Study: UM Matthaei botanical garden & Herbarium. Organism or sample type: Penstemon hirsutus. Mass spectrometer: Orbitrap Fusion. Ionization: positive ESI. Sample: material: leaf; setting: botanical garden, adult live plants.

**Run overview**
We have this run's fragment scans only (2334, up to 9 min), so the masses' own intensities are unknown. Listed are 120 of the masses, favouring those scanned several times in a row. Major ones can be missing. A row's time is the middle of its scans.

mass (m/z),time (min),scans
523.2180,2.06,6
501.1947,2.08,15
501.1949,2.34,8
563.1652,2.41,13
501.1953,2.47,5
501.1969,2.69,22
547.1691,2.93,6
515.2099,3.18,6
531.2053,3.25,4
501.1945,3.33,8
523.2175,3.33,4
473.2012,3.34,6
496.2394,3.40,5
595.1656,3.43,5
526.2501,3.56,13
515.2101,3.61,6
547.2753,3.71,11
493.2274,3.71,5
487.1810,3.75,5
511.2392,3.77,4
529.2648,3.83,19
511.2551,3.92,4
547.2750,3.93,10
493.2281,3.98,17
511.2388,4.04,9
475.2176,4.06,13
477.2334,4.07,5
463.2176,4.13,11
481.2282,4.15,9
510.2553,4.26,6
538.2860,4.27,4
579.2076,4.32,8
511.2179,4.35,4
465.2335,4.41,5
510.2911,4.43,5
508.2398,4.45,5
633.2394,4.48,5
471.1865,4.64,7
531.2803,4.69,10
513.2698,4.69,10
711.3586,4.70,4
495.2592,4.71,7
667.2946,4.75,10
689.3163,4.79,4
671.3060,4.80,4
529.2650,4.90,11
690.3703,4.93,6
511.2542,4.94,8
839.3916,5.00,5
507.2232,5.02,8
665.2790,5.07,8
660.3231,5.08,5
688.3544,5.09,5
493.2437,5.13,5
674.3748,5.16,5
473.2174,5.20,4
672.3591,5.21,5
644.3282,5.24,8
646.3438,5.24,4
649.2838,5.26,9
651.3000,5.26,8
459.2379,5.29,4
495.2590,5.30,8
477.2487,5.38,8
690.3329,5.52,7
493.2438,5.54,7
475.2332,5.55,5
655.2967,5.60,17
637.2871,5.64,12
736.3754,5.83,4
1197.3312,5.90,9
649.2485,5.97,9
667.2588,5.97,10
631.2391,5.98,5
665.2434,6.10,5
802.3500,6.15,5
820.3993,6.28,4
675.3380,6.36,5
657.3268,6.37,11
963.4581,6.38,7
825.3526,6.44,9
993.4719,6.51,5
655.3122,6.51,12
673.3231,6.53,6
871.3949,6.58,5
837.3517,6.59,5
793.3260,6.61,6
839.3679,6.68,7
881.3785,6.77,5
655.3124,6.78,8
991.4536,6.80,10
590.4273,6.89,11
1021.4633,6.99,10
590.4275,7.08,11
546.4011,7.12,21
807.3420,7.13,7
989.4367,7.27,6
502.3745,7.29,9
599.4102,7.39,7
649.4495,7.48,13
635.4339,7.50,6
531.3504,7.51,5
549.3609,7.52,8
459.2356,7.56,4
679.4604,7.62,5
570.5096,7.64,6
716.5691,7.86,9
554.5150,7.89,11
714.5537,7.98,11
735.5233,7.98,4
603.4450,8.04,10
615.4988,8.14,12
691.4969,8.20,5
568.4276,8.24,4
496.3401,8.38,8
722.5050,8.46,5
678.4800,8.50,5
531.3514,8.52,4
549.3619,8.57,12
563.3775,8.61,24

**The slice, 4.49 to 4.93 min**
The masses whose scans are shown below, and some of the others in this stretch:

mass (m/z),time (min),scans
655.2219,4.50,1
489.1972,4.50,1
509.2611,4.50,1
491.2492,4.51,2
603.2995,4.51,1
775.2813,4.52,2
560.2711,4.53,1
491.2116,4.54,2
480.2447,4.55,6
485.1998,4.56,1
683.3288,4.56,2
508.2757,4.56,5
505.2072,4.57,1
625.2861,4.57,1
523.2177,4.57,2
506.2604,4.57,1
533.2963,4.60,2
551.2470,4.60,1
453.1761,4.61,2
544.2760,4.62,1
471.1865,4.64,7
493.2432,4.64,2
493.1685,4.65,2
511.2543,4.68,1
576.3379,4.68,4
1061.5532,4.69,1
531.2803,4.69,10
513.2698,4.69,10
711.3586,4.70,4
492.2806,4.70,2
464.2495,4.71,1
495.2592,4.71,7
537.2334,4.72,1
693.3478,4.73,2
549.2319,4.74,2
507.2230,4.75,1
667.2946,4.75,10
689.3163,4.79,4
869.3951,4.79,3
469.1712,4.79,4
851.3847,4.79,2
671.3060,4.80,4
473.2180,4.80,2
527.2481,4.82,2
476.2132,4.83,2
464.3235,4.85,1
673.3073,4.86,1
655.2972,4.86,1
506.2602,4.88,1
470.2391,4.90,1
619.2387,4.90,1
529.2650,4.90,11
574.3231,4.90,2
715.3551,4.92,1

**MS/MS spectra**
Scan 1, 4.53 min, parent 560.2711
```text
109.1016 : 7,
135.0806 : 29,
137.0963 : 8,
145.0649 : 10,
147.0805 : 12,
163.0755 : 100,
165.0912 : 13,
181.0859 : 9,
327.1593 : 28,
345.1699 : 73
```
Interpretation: Ion formula probably C26H42NO12+. (p = 0.57)

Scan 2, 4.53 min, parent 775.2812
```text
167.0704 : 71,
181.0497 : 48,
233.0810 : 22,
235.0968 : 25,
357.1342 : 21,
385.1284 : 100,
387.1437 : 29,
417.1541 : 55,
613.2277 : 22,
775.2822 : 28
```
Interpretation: Composition C38H47O17+; not identified further. (p = 0.97) Class: Lignan glycosides.

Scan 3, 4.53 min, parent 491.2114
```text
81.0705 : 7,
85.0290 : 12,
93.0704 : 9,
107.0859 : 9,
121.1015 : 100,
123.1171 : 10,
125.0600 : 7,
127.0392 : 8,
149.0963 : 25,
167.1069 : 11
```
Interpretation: Likely formula C22H34O12 ([M+H]+, ion C22H35O12+). (p = 0.84)

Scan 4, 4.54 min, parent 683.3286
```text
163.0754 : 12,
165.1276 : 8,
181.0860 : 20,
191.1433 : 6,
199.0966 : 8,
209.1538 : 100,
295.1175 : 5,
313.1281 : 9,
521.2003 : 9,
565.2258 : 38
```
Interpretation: Ion formula probably C32H52NaO14+. A better scan would help confirm this. (p = 0.54)

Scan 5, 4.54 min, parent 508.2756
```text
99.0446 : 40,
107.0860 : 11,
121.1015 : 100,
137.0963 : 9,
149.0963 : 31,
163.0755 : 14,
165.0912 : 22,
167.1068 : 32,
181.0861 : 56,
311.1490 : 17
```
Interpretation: Ion formula probably C23H42NO11+. Another ion of the same compound would help confirm this. (p = 0.86)

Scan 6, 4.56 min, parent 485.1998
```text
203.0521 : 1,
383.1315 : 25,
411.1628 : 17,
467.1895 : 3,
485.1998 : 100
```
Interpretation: Neutral losses: H2O to 467.1895. Likely formula C21H34O11 ([M+Na]+, ion C21H34NaO11+). (p = 0.78). Class: Prenol lipids.
Ranked candidates for C21H34O11 [M+Na]+:
  39% Patrinoside, CC(C)CC(=O)OC1OC=C(COC2OC(CO)C(O)C(O)C2O)C2CC(O)C(CO)C12
  15% Valerosidate, CC(C)CC(=O)OC1OC=C(COC2OC(CO)C(O)C(O)C2O)C2CC(O)C(C)(O)C12
  6% COC1(C2=COC(OC(=O)CC(C)C)C3C2CC(O)C3(C)O)OC(CO)C(O)C(O)C1O
  40% none of these

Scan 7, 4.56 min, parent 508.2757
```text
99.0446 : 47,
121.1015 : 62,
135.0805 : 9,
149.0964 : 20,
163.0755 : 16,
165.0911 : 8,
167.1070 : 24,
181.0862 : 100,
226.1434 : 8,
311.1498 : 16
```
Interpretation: Ion formula probably C23H42NO11+. Another ion of the same compound would help confirm this. (p = 0.80)

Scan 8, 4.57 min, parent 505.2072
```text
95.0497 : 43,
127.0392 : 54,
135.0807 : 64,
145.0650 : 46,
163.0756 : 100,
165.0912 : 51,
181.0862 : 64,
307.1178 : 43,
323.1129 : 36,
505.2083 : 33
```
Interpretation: Ion formula probably C26H33O10+. (p = 0.83)

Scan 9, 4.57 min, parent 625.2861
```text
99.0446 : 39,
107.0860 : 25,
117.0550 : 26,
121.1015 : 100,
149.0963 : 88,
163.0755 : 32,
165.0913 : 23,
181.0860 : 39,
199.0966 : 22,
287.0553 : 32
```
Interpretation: Low-mass fragments fit 117.0550 C5H9O3+, 107.0860 C8H11+, 99.0446 C5H7O2+. Ranked ion formulas (unconfirmed): C31H45O13+ 0.76. Top candidate: [M+H]+ of C31H44O13. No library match.

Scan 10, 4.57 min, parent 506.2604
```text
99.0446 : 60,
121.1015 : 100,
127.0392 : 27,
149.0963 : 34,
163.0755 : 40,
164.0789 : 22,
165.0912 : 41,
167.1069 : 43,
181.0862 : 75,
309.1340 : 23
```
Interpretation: Low-mass fragments fit 127.0392 C6H7O3+, 99.0446 C5H7O2+. No confident formula. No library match.

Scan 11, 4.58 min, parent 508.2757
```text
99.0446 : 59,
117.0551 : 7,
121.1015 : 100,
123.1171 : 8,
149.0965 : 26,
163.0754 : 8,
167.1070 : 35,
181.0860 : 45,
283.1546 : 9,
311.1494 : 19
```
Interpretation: Ion formula probably C23H42NO11+. Another ion of the same compound would help confirm this. (p = 0.82)

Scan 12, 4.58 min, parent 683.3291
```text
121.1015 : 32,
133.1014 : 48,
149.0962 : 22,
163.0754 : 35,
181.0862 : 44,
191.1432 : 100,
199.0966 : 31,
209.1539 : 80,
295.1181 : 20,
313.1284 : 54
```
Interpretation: Ion formula probably C32H52NaO14+. A better scan would help confirm this. (p = 0.89)

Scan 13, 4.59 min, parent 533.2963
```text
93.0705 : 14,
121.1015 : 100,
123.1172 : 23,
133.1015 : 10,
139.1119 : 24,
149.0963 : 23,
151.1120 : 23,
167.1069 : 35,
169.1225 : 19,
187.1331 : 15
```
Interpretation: Likely formula C26H44O11 ([M+H]+, ion C26H45O11+). (p = 0.84)

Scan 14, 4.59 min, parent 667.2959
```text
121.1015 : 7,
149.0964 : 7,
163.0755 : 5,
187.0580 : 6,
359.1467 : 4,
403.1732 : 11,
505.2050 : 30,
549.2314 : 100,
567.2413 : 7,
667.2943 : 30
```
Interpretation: Likely formula C31H48O14 ([M+Na]+, ion C31H48NaO14+). (p = 0.79)

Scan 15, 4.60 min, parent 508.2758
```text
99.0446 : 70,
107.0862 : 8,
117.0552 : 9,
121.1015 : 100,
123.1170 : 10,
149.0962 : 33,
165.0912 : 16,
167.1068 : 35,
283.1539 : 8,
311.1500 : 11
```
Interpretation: Ion formula probably C23H42NO11+. A better scan would help confirm this. (p = 0.68)

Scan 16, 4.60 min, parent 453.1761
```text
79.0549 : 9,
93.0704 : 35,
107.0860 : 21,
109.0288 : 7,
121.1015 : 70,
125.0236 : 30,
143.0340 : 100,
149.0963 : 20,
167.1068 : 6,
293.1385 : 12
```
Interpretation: Likely formula C22H28O10 ([M+H]+, ion C22H29O10+). (p = 0.82) Class: Saccharolipids.

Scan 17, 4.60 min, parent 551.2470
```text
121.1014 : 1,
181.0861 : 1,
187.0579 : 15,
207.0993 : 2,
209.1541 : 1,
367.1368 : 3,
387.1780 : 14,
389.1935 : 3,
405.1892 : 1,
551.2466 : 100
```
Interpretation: Likely formula C26H40O11 ([M+Na]+, ion C26H40NaO11+). (p = 0.98) Class: Prenol lipids.

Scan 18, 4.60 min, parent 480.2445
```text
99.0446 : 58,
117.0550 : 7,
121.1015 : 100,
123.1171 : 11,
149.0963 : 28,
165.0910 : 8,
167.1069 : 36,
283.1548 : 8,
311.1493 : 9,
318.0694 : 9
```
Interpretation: Likely formula C21H34O11 ([M+NH4]+, ion C21H38NO11+). (p = 1.00)

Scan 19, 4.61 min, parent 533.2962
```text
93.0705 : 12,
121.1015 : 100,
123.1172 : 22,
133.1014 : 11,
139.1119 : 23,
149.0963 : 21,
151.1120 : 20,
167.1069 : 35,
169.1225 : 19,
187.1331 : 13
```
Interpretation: Likely formula C26H44O11 ([M+H]+, ion C26H45O11+). (p = 0.84)

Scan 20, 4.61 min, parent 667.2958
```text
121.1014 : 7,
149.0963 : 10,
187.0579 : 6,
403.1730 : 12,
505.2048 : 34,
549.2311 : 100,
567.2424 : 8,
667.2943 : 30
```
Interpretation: Likely formula C31H48O14 ([M+Na]+, ion C31H48NaO14+). (p = 0.78)

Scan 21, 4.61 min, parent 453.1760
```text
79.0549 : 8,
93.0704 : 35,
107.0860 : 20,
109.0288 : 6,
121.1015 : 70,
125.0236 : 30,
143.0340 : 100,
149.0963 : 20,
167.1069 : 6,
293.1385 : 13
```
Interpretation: Likely formula C22H28O10 ([M+H]+, ion C22H29O10+). (p = 0.82) Class: Saccharolipids.

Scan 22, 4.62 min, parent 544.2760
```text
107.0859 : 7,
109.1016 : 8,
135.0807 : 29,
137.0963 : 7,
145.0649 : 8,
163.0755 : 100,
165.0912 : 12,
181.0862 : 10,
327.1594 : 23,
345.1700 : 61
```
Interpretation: Ion formula probably C26H42NO11+. Another ion of the same compound would help confirm this. (p = 0.88)

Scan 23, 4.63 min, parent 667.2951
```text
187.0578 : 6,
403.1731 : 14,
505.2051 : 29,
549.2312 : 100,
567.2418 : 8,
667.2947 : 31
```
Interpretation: Likely formula C31H48O14 ([M+Na]+, ion C31H48NaO14+). (p = 0.80)

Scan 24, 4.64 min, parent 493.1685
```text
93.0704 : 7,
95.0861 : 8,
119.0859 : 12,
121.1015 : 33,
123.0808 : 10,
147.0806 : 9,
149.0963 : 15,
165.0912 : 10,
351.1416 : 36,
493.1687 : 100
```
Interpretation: Ion formula probably C22H30NaO11+. (p = 0.56)

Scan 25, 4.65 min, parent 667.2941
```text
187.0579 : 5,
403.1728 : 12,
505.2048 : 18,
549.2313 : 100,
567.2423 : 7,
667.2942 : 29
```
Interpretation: Likely formula C31H48O14 ([M+Na]+, ion C31H48NaO14+). (p = 0.81)

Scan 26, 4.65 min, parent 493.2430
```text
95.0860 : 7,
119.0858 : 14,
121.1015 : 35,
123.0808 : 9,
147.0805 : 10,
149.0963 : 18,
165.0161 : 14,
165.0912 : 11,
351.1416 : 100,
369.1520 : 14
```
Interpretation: Composition C26H37O9+; not identified further. A better scan would help confirm this.

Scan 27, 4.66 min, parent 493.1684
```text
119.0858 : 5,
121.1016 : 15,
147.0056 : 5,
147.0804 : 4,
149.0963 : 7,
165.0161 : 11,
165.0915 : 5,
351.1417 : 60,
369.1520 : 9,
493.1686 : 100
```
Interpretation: Ion formula probably C22H30NaO11+. (p = 0.56)

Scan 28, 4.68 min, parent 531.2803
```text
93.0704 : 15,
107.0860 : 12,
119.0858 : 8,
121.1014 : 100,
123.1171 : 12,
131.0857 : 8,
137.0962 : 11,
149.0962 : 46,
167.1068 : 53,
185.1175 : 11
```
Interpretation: Composition C26H43O11+; not identified further. (p = 0.99)

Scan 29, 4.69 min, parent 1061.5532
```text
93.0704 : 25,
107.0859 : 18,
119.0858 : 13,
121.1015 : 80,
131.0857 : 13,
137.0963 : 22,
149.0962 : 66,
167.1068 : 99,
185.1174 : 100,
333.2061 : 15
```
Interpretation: Ion formula probably C52H85O22+. (p = 0.81).
Ranked candidates for C52H84O22 [M+H]+:
  13% CC(C)=CC1CC(C)(OC2OCC(O)C(O)C2O)C2C3CCC4C5(C)CCC(OC6OC(CO)C(O)C(OC7OC(CO)C(O)C(O)C7O)C6OC6OC(CO)C(O)C6O)C(C)(C)C5CCC4(C)C34COC2(C4)O1
  87% none of these

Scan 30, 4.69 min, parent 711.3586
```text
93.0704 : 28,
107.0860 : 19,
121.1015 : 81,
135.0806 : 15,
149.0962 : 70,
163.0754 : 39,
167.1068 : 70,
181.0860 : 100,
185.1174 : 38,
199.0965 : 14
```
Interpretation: Composition C36H55O14+; not identified further. (p = 0.97)

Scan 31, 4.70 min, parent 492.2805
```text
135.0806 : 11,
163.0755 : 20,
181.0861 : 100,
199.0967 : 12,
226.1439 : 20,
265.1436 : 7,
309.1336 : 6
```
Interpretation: Ion formula probably C23H42NO10+. (p = 0.64)

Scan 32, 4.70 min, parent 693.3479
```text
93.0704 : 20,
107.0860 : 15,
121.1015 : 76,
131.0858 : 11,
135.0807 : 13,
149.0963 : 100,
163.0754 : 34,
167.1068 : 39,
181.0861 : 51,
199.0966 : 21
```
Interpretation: Ion formula probably C36H53O13+. (p = 0.84)

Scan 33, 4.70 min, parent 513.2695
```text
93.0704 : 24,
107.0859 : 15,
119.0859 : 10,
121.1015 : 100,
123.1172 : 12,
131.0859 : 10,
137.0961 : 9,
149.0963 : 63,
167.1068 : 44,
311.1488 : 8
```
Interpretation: Composition C26H41O10+; not identified further. (p = 1.00)

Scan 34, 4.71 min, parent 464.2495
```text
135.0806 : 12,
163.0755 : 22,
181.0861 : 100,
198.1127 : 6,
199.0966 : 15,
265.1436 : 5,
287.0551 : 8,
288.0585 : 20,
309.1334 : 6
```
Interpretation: Likely formula C21H34O10 ([M+NH4]+, ion C21H38NO10+). (p = 0.98). Class: Prenol lipids.
Ranked candidates for C21H34O10 [M+NH4]+:
  9% CC(C)CC(=O)OC1OC=C(COC2OC(CO)CC(O)C2O)C2CC(O)C(CO)C12 (in silico)
  5% CC(C)CC(=O)OC1OC=C(COC2CC(O)C(O)C(CO)O2)C2CC(O)C(CO)C12
  86% none of these

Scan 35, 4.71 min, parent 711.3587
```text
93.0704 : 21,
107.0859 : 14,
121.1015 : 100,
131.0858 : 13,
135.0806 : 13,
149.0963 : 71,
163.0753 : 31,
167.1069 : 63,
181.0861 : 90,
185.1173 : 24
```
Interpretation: Likely formula C36H54O14 ([M+H]+, ion C36H55O14+). (p = 0.85)

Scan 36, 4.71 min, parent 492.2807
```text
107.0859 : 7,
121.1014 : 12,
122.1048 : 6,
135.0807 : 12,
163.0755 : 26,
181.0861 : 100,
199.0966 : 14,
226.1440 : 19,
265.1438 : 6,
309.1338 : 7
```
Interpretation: Ion formula probably C23H42NO10+. (p = 0.64)

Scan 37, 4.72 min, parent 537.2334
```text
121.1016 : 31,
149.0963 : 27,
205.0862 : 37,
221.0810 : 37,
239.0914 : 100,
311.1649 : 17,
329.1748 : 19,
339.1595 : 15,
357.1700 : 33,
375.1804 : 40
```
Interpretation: Neutral losses: C6H10O5 to 375.1804, C6H12O6 to 357.1700. Ion formula probably C27H37O11+. A better scan would help confirm this. (p = 0.81)

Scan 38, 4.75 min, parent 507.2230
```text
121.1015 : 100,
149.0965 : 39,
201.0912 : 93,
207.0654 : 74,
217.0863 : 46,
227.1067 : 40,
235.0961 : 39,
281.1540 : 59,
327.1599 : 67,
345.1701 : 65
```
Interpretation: Ion formula probably C26H35O10+. (p = 0.85)

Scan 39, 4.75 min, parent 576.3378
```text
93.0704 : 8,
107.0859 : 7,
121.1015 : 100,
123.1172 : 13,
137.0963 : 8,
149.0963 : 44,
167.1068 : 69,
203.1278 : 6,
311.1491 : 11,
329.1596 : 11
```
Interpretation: Likely formula C28H46O11 ([M+NH4]+, ion C28H50NO11+). (p = 0.95)

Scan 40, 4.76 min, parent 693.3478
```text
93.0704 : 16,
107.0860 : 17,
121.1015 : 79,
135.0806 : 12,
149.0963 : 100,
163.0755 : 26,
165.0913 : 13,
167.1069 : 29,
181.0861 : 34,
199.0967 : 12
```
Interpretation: Appears at about the same time as scan 35, and the two masses fit one molecule, C36H54O14, as [M+H]+ there and [M+H-H2O]+ here. So this ion is probably C36H53O13+.

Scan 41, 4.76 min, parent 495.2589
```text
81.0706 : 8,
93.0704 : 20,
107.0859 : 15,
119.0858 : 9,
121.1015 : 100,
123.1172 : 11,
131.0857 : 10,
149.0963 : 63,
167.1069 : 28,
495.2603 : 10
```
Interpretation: Composition C26H39O9+; not identified further. (p = 0.99)

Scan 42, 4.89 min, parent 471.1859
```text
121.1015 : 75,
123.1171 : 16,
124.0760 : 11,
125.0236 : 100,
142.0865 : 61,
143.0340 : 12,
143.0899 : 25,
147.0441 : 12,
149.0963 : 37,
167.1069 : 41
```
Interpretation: Ion formula probably C22H31O11+. (p = 0.86)

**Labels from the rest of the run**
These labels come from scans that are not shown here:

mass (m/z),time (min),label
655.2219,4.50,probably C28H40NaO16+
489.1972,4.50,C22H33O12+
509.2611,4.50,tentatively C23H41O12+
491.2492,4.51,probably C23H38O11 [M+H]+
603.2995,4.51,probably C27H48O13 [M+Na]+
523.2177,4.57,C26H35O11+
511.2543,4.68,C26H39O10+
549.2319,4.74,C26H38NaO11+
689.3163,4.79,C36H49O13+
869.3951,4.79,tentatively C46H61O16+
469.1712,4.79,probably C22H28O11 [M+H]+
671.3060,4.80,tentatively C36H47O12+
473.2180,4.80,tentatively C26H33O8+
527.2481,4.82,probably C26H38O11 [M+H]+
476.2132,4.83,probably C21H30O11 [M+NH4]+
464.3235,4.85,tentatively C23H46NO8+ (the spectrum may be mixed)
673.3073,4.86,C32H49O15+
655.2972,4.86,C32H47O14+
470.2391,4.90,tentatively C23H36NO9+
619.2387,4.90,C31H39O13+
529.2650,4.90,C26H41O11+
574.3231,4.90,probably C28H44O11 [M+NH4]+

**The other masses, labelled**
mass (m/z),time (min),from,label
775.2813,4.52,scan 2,C38H47O17+
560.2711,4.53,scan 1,tentatively C26H42NO12+
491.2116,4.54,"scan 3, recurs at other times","probably C22H34O12 [M+H]+ (perhaps background, or a peak's tail)"
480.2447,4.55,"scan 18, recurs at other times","probably C21H34O11 [M+NH4]+ (perhaps background, or a peak's tail)"
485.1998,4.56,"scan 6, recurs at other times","probably C21H34O11 [M+Na]+ (perhaps background, or a peak's tail)"
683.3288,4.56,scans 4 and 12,tentatively C32H52NaO14+
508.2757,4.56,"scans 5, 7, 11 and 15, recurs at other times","tentatively C23H42NO11+ (perhaps background, or a peak's tail)"
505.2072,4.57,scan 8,tentatively C26H33O10+
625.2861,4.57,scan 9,not assigned
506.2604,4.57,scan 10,not assigned
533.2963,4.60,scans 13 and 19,probably C26H44O11 [M+H]+
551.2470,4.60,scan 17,probably C26H40O11 [M+Na]+
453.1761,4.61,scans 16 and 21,probably C22H28O10 [M+H]+
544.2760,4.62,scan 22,tentatively C26H42NO11+
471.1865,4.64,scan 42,tentatively C22H31O11+
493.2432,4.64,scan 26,probably C26H37O9+
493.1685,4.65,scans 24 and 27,tentatively C22H30NaO11+
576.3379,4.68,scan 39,probably C28H46O11 [M+NH4]+
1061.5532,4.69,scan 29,tentatively C52H85O22+
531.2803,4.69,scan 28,C26H43O11+
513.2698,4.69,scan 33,C26H41O10+
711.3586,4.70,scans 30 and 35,probably C36H54O14 [M+H]+
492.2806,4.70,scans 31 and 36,tentatively C23H42NO10+
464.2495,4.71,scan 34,probably C21H34O10 [M+NH4]+
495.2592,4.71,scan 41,C26H39O9+
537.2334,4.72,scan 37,tentatively C27H37O11+
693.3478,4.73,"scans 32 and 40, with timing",probably [M+H-H2O]+ of the molecule that gives 711.3586 (C36H54O14)
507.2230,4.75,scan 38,tentatively C26H35O10+
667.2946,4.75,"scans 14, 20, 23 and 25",probably C31H48O14 [M+Na]+
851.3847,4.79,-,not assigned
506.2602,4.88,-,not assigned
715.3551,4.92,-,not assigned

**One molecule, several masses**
- At 4.70 min, 2 masses probably come from one molecule, C36H54O14: 711.3586 [M+H]+ and 693.3478 [M+H-H2O]+.